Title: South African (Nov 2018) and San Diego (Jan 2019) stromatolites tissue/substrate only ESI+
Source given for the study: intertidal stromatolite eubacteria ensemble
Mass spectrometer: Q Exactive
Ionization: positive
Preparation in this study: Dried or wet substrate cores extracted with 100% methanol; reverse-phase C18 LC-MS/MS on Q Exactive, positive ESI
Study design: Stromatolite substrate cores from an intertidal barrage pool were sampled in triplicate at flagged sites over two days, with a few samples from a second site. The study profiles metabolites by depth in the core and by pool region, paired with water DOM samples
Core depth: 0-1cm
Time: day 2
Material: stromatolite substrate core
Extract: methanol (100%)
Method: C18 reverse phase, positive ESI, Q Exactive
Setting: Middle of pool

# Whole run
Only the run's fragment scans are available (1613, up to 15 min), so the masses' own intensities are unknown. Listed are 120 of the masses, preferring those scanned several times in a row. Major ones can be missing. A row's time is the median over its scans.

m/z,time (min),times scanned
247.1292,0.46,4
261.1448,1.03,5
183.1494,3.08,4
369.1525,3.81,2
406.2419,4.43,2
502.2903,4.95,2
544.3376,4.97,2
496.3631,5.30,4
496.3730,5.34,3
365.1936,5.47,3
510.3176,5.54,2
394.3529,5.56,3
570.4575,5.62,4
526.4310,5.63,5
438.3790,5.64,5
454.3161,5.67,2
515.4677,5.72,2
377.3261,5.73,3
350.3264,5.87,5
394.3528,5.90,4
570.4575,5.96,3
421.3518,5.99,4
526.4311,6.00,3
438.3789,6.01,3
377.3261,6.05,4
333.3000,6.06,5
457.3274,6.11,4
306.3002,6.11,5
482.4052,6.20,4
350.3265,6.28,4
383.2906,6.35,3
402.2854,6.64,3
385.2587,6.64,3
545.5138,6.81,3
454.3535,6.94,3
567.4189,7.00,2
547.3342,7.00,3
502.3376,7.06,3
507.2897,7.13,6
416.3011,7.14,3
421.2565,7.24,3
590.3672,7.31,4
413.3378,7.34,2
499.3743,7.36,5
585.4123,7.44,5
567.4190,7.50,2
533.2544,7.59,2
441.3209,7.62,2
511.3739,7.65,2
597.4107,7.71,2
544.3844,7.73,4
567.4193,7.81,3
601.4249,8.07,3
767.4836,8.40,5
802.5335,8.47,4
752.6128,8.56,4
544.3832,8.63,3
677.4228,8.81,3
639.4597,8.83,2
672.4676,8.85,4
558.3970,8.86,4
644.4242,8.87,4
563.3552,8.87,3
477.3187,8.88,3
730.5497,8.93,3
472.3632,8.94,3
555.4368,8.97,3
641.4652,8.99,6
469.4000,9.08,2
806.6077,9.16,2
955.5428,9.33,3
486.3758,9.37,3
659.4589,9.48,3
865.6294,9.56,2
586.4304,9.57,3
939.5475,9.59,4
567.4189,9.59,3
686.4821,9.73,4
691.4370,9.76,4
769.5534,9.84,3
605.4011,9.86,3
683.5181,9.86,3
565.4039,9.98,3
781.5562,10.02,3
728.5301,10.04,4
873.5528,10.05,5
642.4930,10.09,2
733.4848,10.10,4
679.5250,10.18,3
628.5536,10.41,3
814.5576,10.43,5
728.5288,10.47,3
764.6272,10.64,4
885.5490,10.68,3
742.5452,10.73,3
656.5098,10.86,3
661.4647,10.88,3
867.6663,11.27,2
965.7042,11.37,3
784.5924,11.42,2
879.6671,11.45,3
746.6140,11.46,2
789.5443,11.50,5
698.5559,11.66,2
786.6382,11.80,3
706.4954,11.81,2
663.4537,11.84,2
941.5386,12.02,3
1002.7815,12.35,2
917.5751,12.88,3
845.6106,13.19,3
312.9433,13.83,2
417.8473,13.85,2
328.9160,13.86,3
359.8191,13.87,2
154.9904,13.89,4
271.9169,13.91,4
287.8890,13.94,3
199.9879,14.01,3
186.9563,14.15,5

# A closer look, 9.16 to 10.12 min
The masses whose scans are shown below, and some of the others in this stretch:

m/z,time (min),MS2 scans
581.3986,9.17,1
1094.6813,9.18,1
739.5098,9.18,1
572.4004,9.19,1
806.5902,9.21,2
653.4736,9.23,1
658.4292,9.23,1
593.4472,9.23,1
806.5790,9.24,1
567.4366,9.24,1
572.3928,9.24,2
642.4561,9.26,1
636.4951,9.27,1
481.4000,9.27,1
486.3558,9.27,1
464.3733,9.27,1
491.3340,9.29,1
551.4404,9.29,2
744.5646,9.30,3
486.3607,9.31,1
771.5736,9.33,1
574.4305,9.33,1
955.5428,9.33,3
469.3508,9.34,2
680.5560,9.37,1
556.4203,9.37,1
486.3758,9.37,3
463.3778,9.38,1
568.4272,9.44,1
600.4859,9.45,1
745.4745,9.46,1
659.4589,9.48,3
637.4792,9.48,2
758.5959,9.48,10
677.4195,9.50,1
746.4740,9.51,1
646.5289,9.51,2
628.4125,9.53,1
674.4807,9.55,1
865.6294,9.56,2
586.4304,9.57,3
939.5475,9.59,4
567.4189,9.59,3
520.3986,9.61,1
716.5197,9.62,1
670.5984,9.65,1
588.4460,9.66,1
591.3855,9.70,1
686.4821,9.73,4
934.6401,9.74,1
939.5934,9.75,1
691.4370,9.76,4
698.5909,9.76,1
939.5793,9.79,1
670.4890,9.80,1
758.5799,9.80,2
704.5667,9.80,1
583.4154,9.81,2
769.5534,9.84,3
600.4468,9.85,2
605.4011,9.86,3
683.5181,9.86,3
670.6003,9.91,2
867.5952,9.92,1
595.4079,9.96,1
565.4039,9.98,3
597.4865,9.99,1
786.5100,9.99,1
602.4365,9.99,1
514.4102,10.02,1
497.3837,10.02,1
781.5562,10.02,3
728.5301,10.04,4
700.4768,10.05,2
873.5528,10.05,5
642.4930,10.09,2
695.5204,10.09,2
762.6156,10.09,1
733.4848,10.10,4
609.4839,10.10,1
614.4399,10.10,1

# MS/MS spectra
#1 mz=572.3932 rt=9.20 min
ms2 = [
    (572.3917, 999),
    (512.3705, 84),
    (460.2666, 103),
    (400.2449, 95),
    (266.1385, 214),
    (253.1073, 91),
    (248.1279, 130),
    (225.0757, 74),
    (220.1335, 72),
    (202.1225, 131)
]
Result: Losses from the precursor: C2H4O2 to 512.3705. Candidate ion formulas, none certain: C27H59NO9P+ 0.08.

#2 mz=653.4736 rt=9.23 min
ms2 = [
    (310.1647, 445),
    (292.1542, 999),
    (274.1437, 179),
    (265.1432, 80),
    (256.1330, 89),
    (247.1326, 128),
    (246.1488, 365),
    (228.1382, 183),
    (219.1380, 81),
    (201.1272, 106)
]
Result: Tentative composition C36H65N2O8+.
Fragment ions:
310.1647 C16H24NO5+
292.1542 C16H22NO4+
274.1437 C16H20NO3+
265.1432 C15H21O4+
256.1330 C16H18NO2+
247.1326 C15H19O3+
246.1488 C15H20NO2+
228.1382 C15H18NO+
219.1380 C14H19O2+
201.1272 C14H17O+

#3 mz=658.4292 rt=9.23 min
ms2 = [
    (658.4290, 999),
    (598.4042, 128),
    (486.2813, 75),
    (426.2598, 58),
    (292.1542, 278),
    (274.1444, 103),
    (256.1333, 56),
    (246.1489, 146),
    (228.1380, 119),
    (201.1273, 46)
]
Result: Tentative composition C36H61NNaO8+. This ion alone may not settle the call.
Fragment ions:
658.4290 C36H61NNaO8+ (precursor)
598.4042 C34H57NNaO6+ loss of C2H4O2
486.2813 C26H41NNaO6+
426.2598 C24H37NNaO4+
292.1542 C16H22NO4+
274.1444 C16H20NO3+
256.1333 C16H18NO2+
246.1489 C15H20NO2+
228.1380 C15H18NO+
201.1273 C14H17O+

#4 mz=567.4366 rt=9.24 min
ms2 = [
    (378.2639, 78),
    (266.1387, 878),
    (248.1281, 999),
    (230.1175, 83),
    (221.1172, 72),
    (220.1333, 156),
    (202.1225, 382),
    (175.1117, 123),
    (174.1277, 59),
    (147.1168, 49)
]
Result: Tentative composition C32H59N2O6+.
Fragment ions:
378.2639 C22H36NO4+
266.1387 C14H20NO4+
248.1281 C14H18NO3+
230.1175 C14H16NO2+
221.1172 C13H17O3+
220.1333 C13H18NO2+
202.1225 C13H16NO+
175.1117 C12H15O+
174.1277 C12H16N+
147.1168 C11H15+

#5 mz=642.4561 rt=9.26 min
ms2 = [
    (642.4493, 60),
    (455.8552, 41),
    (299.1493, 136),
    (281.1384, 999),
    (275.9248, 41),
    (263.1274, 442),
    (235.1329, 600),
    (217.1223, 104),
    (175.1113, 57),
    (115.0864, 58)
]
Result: Candidate ion formulas, none certain: C35H64NO9+ 0.51. If C35H64NO9+: peaks explained: 299.1493 C15H23O6+, 281.1384 C15H21O5+, 263.1274 C15H19O4+, 235.1329 C14H19O3+, 217.1223 C14H17O2+, 175.1113 C12H15O+.

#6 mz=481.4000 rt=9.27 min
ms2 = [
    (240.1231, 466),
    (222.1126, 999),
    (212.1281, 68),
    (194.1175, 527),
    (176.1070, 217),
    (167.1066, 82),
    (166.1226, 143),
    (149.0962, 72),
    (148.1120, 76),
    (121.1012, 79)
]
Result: Likely formula C28H49NO4 ([M+NH4]+, ion C28H53N2O4+).
Fragment ions:
240.1231 C12H18NO4+
222.1126 C12H16NO3+
212.1281 C11H18NO3+
194.1175 C11H16NO2+
176.1070 C11H14NO+
167.1066 C10H15O2+
166.1226 C10H16NO+
149.0962 C10H13O+
148.1120 C10H14N+
121.1012 C9H13+

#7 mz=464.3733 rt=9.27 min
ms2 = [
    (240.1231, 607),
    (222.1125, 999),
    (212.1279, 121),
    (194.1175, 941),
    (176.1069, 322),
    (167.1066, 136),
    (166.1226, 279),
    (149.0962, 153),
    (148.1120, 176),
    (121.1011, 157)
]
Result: Comes out with scan 6, and the two masses fit one molecule, C28H49NO4, as [M+NH4]+ there and [M+H]+ here. That would make the ion C28H50NO4+.
Fragment ions:
240.1231 C12H18NO4+
222.1125 C12H16NO3+
212.1279 C11H18NO3+
194.1175 C11H16NO2+
176.1069 C11H14NO+
167.1066 C10H15O2+
166.1226 C10H16NO+
149.0962 C10H13O+
148.1120 C10H14N+
121.1011 C9H13+

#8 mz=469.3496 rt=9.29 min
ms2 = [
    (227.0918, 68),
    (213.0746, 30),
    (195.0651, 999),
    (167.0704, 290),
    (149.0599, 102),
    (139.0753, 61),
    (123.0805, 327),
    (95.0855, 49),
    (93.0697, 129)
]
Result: Tentative composition C27H49O6+.
Fragment ions:
227.0918 C11H15O5+
195.0651 C10H11O4+
167.0704 C9H11O3+
149.0599 C9H9O2+
139.0753 C8H11O2+
123.0805 C8H11O+
95.0855 C7H11+
93.0697 C7H9+

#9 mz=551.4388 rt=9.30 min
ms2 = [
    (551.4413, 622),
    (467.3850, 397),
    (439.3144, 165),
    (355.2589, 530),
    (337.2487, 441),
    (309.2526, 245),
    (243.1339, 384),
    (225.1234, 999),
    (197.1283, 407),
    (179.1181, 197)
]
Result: Tentative composition C32H59N2O5+.
Fragment ions:
551.4413 C32H59N2O5+ (precursor)
467.3850 C27H51N2O4+ loss of C5H8O
439.3144 C24H43N2O5+
355.2589 C19H35N2O4+
337.2487 C19H33N2O3+
309.2526 C18H33N2O2+
243.1339 C11H19N2O4+
225.1234 C11H17N2O3+
197.1283 C10H17N2O2+
179.1181 C10H15N2O+

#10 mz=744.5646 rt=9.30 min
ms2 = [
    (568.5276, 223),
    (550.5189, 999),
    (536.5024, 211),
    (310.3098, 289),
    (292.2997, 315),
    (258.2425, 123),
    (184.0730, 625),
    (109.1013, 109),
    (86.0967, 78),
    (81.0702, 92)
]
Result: Fragments with one fitting formula: 109.1013 C8H13+, 86.0967 C5H12N+, 81.0702 C6H9+.

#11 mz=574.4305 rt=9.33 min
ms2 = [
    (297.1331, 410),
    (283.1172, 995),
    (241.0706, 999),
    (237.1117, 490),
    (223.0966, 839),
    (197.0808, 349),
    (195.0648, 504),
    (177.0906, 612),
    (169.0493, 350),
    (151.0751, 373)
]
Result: Likely formula C31H56O8 ([M+NH4]+, ion C31H60NO8+).
Fragment ions:
297.1331 C15H21O6+
283.1172 C14H19O6+
241.0706 C11H13O6+
237.1117 C13H17O4+
223.0966 C12H15O4+
197.0808 C10H13O4+
195.0648 C10H11O4+
177.0906 C11H13O2+
169.0493 C8H9O4+
151.0751 C9H11O2+

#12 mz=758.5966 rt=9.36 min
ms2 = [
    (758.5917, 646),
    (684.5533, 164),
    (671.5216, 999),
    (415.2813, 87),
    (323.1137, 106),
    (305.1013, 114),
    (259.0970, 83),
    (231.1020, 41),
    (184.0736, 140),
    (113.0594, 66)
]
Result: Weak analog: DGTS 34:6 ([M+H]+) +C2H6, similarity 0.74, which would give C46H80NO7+.

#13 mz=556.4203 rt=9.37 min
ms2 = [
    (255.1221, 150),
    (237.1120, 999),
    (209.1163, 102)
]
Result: Likely formula C31H54O7 ([M+NH4]+, ion C31H58NO7+).
Fragment ions:
255.1221 C13H19O5+
237.1120 C13H17O4+
209.1163 C12H17O3+

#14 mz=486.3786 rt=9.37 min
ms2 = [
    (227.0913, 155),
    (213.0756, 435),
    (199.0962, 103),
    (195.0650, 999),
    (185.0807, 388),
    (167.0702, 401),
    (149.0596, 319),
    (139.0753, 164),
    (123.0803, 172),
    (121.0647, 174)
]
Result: Likely formula C27H48O6 ([M+NH4]+, ion C27H52NO6+).
Fragment ions:
227.0913 C11H15O5+
213.0756 C10H13O5+
199.0962 C10H15O4+
195.0650 C10H11O4+
185.0807 C9H13O4+
167.0702 C9H11O3+
149.0596 C9H9O2+
139.0753 C8H11O2+
123.0803 C8H11O+
121.0647 C8H9O+

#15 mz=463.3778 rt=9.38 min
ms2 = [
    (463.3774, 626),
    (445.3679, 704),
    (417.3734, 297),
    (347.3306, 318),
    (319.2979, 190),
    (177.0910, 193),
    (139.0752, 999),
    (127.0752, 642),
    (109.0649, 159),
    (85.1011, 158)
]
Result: Composition C29H51O4+; not identified further.
Fragment ions:
463.3774 C29H51O4+ (precursor)
445.3679 C29H49O3+ loss of H2O
417.3734 C28H49O2+ loss of CH2O2
347.3306 C24H43O+
319.2979 C22H39O+
177.0910 C11H13O2+
139.0752 C8H11O2+
127.0752 C7H11O2+
109.0649 C7H9O+
85.1011 C6H13+

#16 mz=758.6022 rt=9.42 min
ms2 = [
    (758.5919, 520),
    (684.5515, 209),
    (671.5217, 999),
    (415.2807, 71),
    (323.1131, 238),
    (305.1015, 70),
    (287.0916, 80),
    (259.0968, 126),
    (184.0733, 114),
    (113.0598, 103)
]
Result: Fragments with one fitting formula: 113.0598 C6H9O2+. Candidate ion formulas, none certain: C43H85NO7P+ 0.29.

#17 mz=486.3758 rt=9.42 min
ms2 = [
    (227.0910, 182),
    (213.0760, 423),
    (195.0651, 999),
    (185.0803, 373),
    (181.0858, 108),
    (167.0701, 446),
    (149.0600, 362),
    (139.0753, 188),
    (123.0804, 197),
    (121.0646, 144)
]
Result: Likely formula C27H48O6 ([M+NH4]+, ion C27H52NO6+). This scan alone may not settle the call.
Fragment ions:
227.0910 C11H15O5+
213.0760 C10H13O5+
195.0651 C10H11O4+
185.0803 C9H13O4+
181.0858 C10H13O3+
167.0701 C9H11O3+
149.0600 C9H9O2+
139.0753 C8H11O2+
123.0804 C8H11O+
121.0646 C8H9O+

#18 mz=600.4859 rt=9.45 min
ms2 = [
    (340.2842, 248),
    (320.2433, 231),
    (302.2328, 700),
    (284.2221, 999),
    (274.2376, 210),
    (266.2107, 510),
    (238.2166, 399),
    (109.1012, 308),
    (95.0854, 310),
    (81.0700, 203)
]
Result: Tentative composition C34H66NO7+.
Fragment ions:
340.2842 C20H38NO3+
320.2433 C16H34NO5+
302.2328 C16H32NO4+
284.2221 C16H30NO3+
274.2376 C15H32NO3+
266.2107 C16H28NO2+
238.2166 C15H28NO+
109.1012 C8H13+
95.0854 C7H11+
81.0700 C6H9+

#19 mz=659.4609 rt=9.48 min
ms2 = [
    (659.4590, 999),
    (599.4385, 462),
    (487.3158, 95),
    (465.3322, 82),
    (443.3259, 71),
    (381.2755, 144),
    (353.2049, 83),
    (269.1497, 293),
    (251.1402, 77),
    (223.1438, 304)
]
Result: Likely formula C36H64N2O7 ([M+Na]+, ion C36H64N2NaO7+).
Fragment ions:
659.4590 C36H64N2NaO7+ (precursor)
599.4385 C34H60N2NaO5+ loss of C2H4O2
487.3158 C26H44N2NaO5+
353.2049 C16H30N2NaO5+
223.1438 C12H19N2O2+

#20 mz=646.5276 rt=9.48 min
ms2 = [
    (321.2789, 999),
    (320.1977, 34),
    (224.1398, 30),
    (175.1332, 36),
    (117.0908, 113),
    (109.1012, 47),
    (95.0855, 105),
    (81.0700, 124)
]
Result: Fragments with one fitting formula: 95.0855 C7H11+, 81.0700 C6H9+.

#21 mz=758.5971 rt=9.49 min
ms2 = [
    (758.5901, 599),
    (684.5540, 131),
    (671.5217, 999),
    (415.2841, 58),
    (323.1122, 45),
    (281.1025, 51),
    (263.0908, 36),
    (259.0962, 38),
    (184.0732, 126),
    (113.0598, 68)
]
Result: Candidate ion formulas, none certain: C46H80NO7+ 0.18.

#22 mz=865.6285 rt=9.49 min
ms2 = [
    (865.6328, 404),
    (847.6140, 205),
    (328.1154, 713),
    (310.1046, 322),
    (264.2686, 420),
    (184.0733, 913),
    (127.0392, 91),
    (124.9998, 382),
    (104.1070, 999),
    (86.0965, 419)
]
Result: Tentative composition C45H90N2O11P+.
Fragment ions:
865.6328 C45H90N2O11P+ (precursor)
847.6140 C45H88N2O10P+ loss of H2O
328.1154 C11H23NO8P+
310.1046 C11H21NO7P+
264.2686 C18H34N+
184.0733 C5H15NO4P+
127.0392 C6H7O3+
124.9998 C2H6O4P+
104.1070 C5H14NO+
86.0965 C5H12N+

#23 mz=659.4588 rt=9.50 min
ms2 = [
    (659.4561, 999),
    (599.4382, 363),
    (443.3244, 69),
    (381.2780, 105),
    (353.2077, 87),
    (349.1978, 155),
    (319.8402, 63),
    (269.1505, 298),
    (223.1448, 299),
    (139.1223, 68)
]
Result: Likely formula C36H64N2O7 ([M+Na]+, ion C36H64N2NaO7+).
Fragment ions:
659.4561 C36H64N2NaO7+ (precursor)
599.4382 C34H60N2NaO5+ loss of C2H4O2
381.2780 C24H38NaO2+
139.1223 C8H15N2+

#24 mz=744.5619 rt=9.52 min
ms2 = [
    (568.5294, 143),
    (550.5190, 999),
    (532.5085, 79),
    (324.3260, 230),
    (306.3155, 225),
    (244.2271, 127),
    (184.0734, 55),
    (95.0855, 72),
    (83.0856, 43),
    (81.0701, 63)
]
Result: Likely formula C41H77NO10 ([M+H]+, ion C41H78NO10+). Likely class: Sphingolipids.
Candidates for C41H77NO10 [M+H]+, with the chance of each:
CCCCCCCCCCCCC(O)C(=O)NC(COC1OC(C(=O)O)C(O)C(O)C1O)C(O)CCCCCCCCCC1CC1CCCCCC 50%
something else 50%
Fragment ions:
568.5294 C35H70NO4+
550.5190 C35H68NO3+
532.5085 C35H66NO2+
324.3260 C21H42NO+
306.3155 C21H40N+
244.2271 C14H30NO2+
95.0855 C7H11+
83.0856 C6H11+
81.0701 C6H9+

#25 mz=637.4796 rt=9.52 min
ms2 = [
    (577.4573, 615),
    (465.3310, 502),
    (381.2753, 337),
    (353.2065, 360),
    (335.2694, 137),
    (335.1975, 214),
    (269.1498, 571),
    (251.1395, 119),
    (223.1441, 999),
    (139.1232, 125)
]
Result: Appears at about the same time as scan 19, and the two masses fit one molecule, C36H64N2O7, as [M+Na]+ there and [M+H]+ here. That would make the ion C36H65N2O7+.
Fragment ions:
577.4573 C34H61N2O5+ loss of C2H4O2
465.3310 C26H45N2O5+
381.2753 C21H37N2O4+
353.2065 C18H29N2O5+
335.2694 C20H35N2O2+
335.1975 C18H27N2O4+
269.1498 C13H21N2O4+
251.1395 C13H19N2O3+
223.1441 C12H19N2O2+
139.1232 C8H15N2+

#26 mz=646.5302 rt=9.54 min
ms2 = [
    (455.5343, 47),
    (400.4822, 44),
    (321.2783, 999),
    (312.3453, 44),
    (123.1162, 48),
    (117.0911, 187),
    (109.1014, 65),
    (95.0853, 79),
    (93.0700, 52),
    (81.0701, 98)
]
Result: Fragments with one fitting formula: 109.1014 C8H13+, 95.0853 C7H11+, 93.0700 C7H9+, 81.0701 C6H9+. Candidate ion formulas, none certain: C42H68N3O2+ 0.20.

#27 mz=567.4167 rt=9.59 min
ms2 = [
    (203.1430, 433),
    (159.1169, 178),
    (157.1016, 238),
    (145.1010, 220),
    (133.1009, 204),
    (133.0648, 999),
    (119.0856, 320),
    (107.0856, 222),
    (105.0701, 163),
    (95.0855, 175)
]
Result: Likely formula C40H54O2 ([M+H]+, ion C40H55O2+).
Candidates for C40H54O2 [M+H]+, with the chance of each:
3'-Hydroxyechinenone, CC(C=CC=C(C)C=CC1=C(C)CC(O)CC1(C)C)=CC=CC=C(C)C=CC=C(C)C=CC1=C(C)C(=O)CCC1(C)C 17%
4'-hydroxyechinenone, CC(C=CC=C(C)C=CC1=C(C)C(=O)CCC1(C)C)=CC=CC=C(C)C=CC=C(C)C=CC1=C(C)C(O)CCC1(C)C 10%
CC(C=CC=C(C)C=CC1=C(C)C(=O)CCC1(C)C)=CC=CC=C(C)C=CC=C(C)C=CC1=C(C)CCC(O)C1(C)C 4%
something else 69%
Fragment ions:
203.1430 C14H19O+
159.1169 C12H15+
157.1016 C12H13+
145.1010 C11H13+
133.1009 C10H13+
133.0648 C9H9O+
119.0856 C9H11+
107.0856 C8H11+
105.0701 C8H9+
95.0855 C7H11+

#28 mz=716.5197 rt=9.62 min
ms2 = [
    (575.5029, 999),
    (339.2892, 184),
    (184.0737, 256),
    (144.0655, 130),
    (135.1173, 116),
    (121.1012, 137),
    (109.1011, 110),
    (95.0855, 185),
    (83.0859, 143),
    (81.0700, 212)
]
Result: Composition C39H75NO8P+; not identified further. Likely class: Glycerophospholipids.
Fragment ions:
575.5029 C37H67O4+
339.2892 C21H39O3+
184.0737 C5H15NO4P+
144.0655 C6H10NO3+
135.1173 C10H15+
121.1012 C9H13+
109.1011 C8H13+
95.0855 C7H11+
83.0859 C6H11+
81.0700 C6H9+

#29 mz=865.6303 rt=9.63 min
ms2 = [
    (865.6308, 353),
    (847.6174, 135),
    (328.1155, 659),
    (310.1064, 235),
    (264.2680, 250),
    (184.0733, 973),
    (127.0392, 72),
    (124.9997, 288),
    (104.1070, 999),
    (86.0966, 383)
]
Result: Tentative composition C45H90N2O11P+.
Fragment ions:
865.6308 C45H90N2O11P+ (precursor)
847.6174 C45H88N2O10P+ loss of H2O
328.1155 C11H23NO8P+
264.2680 C18H34N+
184.0733 C5H15NO4P+
127.0392 C6H7O3+
124.9997 C2H6O4P+
104.1070 C5H14NO+
86.0966 C5H12N+

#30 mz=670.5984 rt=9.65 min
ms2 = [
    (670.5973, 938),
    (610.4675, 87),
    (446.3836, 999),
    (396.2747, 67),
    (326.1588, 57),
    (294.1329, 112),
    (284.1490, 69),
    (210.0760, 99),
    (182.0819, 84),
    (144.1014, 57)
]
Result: Tentative composition C40H80NO6+.
Fragment ions:
670.5973 C40H80NO6+ (precursor)
446.3836 C25H52NO5+
182.0819 C9H12NO3+
144.1014 C7H14NO2+

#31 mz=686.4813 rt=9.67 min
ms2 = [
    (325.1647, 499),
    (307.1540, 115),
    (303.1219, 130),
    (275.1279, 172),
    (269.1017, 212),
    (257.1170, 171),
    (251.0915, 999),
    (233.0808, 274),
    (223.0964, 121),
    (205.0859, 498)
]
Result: Tentative composition C37H68NO10+.
Fragment ions:
325.1647 C17H25O6+
307.1540 C17H23O5+
303.1219 C17H19O5+
275.1279 C16H19O4+
269.1017 C13H17O6+
257.1170 C16H17O3+
251.0915 C13H15O5+
233.0808 C13H13O4+
223.0964 C12H15O4+
205.0859 C12H13O3+

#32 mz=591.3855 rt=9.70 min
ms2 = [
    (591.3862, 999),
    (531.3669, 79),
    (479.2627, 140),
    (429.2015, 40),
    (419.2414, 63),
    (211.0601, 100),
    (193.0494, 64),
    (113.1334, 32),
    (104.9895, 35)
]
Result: Likely formula C32H56O8 ([M+Na]+, ion C32H56NaO8+). Likely class: Carboxylic acids and derivatives.
Fragment ions:
591.3862 C32H56NaO8+ (precursor)
479.2627 C24H40NaO8+
419.2414 C22H36NaO6+
211.0601 C10H11O5+
193.0494 C10H9O4+
113.1334 C8H17+

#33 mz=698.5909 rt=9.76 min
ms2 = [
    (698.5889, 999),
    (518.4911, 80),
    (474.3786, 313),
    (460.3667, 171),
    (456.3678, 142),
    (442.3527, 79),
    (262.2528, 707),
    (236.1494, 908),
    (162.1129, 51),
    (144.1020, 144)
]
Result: DGTS 31:0, C41H79NO7, [M+H]+; DGTS or DGTA betaine lipid by its class-specific fragments.
Fragment ions:
698.5889 C41H80NO7+ (precursor)
518.4911 C34H64NO2+
474.3786 C26H52NO6+
456.3678 C26H50NO5+
442.3527 C25H48NO5+
262.2528 C18H32N+
236.1494 C10H22NO5+
162.1129 C7H16NO3+
144.1020 C7H14NO2+

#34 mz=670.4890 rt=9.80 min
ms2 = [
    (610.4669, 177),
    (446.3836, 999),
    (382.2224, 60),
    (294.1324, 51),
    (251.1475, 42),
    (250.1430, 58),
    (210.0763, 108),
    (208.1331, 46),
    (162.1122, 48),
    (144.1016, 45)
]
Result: Tentative composition C37H68NO9+.
Fragment ions:
610.4669 C35H64NO7+ loss of C2H4O2
446.3836 C25H52NO5+
382.2224 C20H32NO6+
294.1324 C15H20NO5+
251.1475 C11H23O6+
250.1430 C14H20NO3+
210.0763 C10H12NO4+
208.1331 C12H18NO2+
162.1122 C7H16NO3+
144.1016 C7H14NO2+

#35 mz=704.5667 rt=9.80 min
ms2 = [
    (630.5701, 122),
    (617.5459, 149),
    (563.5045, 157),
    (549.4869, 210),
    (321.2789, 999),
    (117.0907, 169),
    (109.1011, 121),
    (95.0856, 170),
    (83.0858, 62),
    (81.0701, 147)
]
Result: Fragments with one fitting formula: 109.1011 C8H13+, 95.0856 C7H11+, 83.0858 C6H11+, 81.0701 C6H9+.

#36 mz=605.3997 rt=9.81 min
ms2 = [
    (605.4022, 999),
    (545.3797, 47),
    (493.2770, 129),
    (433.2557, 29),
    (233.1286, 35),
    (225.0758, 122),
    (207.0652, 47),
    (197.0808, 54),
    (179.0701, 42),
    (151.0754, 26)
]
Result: Likely formula C33H58O8 ([M+Na]+, ion C33H58NaO8+).
Fragment ions:
605.4022 C33H58NaO8+ (precursor)
545.3797 C31H54NaO6+ loss of C2H4O2
493.2770 C25H42NaO8+
433.2557 C23H38NaO6+
225.0758 C11H13O5+
207.0652 C11H11O4+
197.0808 C10H13O4+
179.0701 C10H11O3+
151.0754 C9H11O2+

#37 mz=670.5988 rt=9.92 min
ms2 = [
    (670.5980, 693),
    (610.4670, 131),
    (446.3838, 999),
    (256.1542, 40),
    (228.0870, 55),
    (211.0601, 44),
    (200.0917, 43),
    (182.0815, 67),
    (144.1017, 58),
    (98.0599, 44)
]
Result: Tentative composition C40H80NO6+.
Fragment ions:
670.5980 C40H80NO6+ (precursor)
446.3838 C25H52NO5+
256.1542 C13H22NO4+
200.0917 C9H14NO4+
182.0815 C9H12NO3+
144.1017 C7H14NO2+
98.0599 C5H8NO+

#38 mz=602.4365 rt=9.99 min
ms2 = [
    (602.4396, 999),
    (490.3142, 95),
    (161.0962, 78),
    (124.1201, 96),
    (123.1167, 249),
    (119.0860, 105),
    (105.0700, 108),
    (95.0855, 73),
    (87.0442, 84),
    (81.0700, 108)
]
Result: Fragments with one fitting formula: 123.1167 C9H15+, 119.0860 C9H11+, 105.0700 C8H9+, 95.0855 C7H11+, 87.0442 C4H7O2+, 81.0700 C6H9+. Candidate ion formulas, none certain: C31H60N3O8+ 0.12.

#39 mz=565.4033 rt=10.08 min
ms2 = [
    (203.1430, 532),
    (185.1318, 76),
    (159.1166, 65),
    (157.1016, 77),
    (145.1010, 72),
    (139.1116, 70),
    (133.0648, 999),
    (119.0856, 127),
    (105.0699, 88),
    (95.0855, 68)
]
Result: Putatively Canthaxanthin (Euglenanone) (C40H52O2, [M+H]+): CC(C=CC=C(C)C=CC1=C(C)C(=O)CCC1(C)C)=CC=CC=C(C)C=CC=C(C)C=CC1=C(C)C(=O)CCC1(C)C.
Fragment ions:
203.1430 C14H19O+ (*C=C(C)C=CC1=C(C)C(=O)CCC1(C)C)
185.1318 C14H17+
159.1166 C12H15+
157.1016 C12H13+
145.1010 C11H13+
139.1116 C9H15O+ (*C1=C(C)C(=O)CCC1(C)C)
133.0648 C9H9O+
119.0856 C9H11+
105.0699 C8H9+
95.0855 C7H11+

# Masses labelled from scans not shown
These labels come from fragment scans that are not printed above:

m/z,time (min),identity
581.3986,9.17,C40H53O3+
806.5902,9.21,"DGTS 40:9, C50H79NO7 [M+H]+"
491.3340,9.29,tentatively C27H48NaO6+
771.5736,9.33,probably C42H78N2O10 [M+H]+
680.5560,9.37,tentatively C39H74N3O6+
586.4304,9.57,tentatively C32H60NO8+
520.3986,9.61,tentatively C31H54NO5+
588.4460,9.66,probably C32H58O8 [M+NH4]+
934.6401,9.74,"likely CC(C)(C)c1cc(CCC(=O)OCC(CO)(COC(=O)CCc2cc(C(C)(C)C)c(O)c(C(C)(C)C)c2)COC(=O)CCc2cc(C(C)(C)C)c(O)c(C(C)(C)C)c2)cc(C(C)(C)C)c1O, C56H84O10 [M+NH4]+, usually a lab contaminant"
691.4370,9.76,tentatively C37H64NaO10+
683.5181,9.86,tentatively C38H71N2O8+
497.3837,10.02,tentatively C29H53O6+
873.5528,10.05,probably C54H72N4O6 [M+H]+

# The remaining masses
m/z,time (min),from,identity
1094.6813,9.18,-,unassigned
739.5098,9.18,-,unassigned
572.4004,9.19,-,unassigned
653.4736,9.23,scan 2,tentatively C36H65N2O8+
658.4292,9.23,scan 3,tentatively C36H61NNaO8+
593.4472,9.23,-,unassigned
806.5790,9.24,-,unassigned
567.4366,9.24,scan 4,tentatively C32H59N2O6+
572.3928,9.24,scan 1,unassigned
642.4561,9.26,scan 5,unassigned
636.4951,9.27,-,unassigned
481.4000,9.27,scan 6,probably C28H49NO4 [M+NH4]+
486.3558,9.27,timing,probably [M+Na]+ of the molecule that gives 481.4000 (C28H49NO4)
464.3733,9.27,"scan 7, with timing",probably [M+H]+ of the molecule that gives 481.4000 (C28H49NO4)
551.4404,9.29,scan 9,tentatively C32H59N2O5+
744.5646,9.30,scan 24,probably C41H77NO10 [M+H]+
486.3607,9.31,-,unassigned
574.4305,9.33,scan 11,probably C31H56O8 [M+NH4]+
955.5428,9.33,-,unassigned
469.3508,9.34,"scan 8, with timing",probably [M+H]+ of the molecule that gives 486.3758 (C27H48O6)
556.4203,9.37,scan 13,probably C31H54O7 [M+NH4]+
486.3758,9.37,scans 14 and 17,probably C27H48O6 [M+NH4]+
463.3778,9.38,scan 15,C29H51O4+
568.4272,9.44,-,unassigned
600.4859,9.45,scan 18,tentatively C34H66NO7+
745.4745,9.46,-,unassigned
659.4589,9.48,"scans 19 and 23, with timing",probably [M+Na]+ of the molecule that gives 637.4792 (C36H64N2O7)
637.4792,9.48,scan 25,probably C36H64N2O7 [M+H]+
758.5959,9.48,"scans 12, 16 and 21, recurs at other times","unassigned (perhaps background, or a peak's tail)"
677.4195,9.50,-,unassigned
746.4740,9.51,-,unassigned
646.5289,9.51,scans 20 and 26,unassigned
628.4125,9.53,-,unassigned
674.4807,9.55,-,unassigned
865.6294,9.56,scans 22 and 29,tentatively C45H90N2O11P+
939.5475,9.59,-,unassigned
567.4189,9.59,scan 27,probably C40H54O2 [M+H]+
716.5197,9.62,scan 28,C39H75NO8P+
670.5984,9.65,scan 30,tentatively C40H80NO6+
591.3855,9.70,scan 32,probably C32H56O8 [M+Na]+
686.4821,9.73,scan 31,tentatively C37H68NO10+
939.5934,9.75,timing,"probably [M+Na]+ of the molecule that gives 934.6401 (C56H84O10), usually a lab contaminant"
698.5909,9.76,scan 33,"DGTS 31:0, C41H79NO7 [M+H]+"
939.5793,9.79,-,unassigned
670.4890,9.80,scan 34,tentatively C37H68NO9+
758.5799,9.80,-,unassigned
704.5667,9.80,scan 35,unassigned
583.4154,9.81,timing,probably [M+H]+ of the molecule that gives 605.4011 (C33H58O8)
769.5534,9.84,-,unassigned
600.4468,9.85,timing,probably [M+NH4]+ of the molecule that gives 605.4011 (C33H58O8)
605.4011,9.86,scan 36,probably C33H58O8 [M+Na]+
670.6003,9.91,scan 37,tentatively C40H80NO6+
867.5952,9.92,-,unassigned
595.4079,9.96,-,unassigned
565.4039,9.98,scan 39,"putatively Canthaxanthin (Euglenanone), C40H52O2 [M+H]+"
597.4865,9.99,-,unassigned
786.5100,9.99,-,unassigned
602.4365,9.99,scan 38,unassigned
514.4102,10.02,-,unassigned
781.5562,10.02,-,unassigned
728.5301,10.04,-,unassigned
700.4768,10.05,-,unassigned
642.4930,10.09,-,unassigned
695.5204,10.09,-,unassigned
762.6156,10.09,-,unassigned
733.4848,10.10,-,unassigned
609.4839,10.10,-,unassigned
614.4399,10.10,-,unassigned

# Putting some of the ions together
- At 9.27 min, 3 masses probably come from one molecule, C28H49NO4: 481.4000 [M+NH4]+, 464.3733 [M+H]+ and 486.3558 [M+Na]+.
- At 9.37 min, 2 masses probably come from one molecule, C27H48O6: 486.3758 [M+NH4]+ and 469.3508 [M+H]+.
- At 9.48 min, 2 masses probably come from one molecule, C36H64N2O7: 637.4792 [M+H]+ and 659.4589 [M+Na]+.
- At 9.74 min, 2 masses probably come from one molecule, likely CC(C)(C)c1cc(CCC(=O)OCC(CO)(COC(=O)CCc2cc(C(C)(C)C)c(O)c(C(C)(C)C)c2)COC(=O)CCc2cc(C(C)(C)C)c(O)c(C(C)(C)C)c2)cc(C(C)(C)C)c1O (C56H84O10), usually a lab contaminant: 934.6401 [M+NH4]+ and 939.5934 [M+Na]+.
- At 9.86 min, 3 masses probably come from one molecule, C33H58O8: 605.4011 [M+Na]+, 583.4154 [M+H]+ and 600.4468 [M+NH4]+.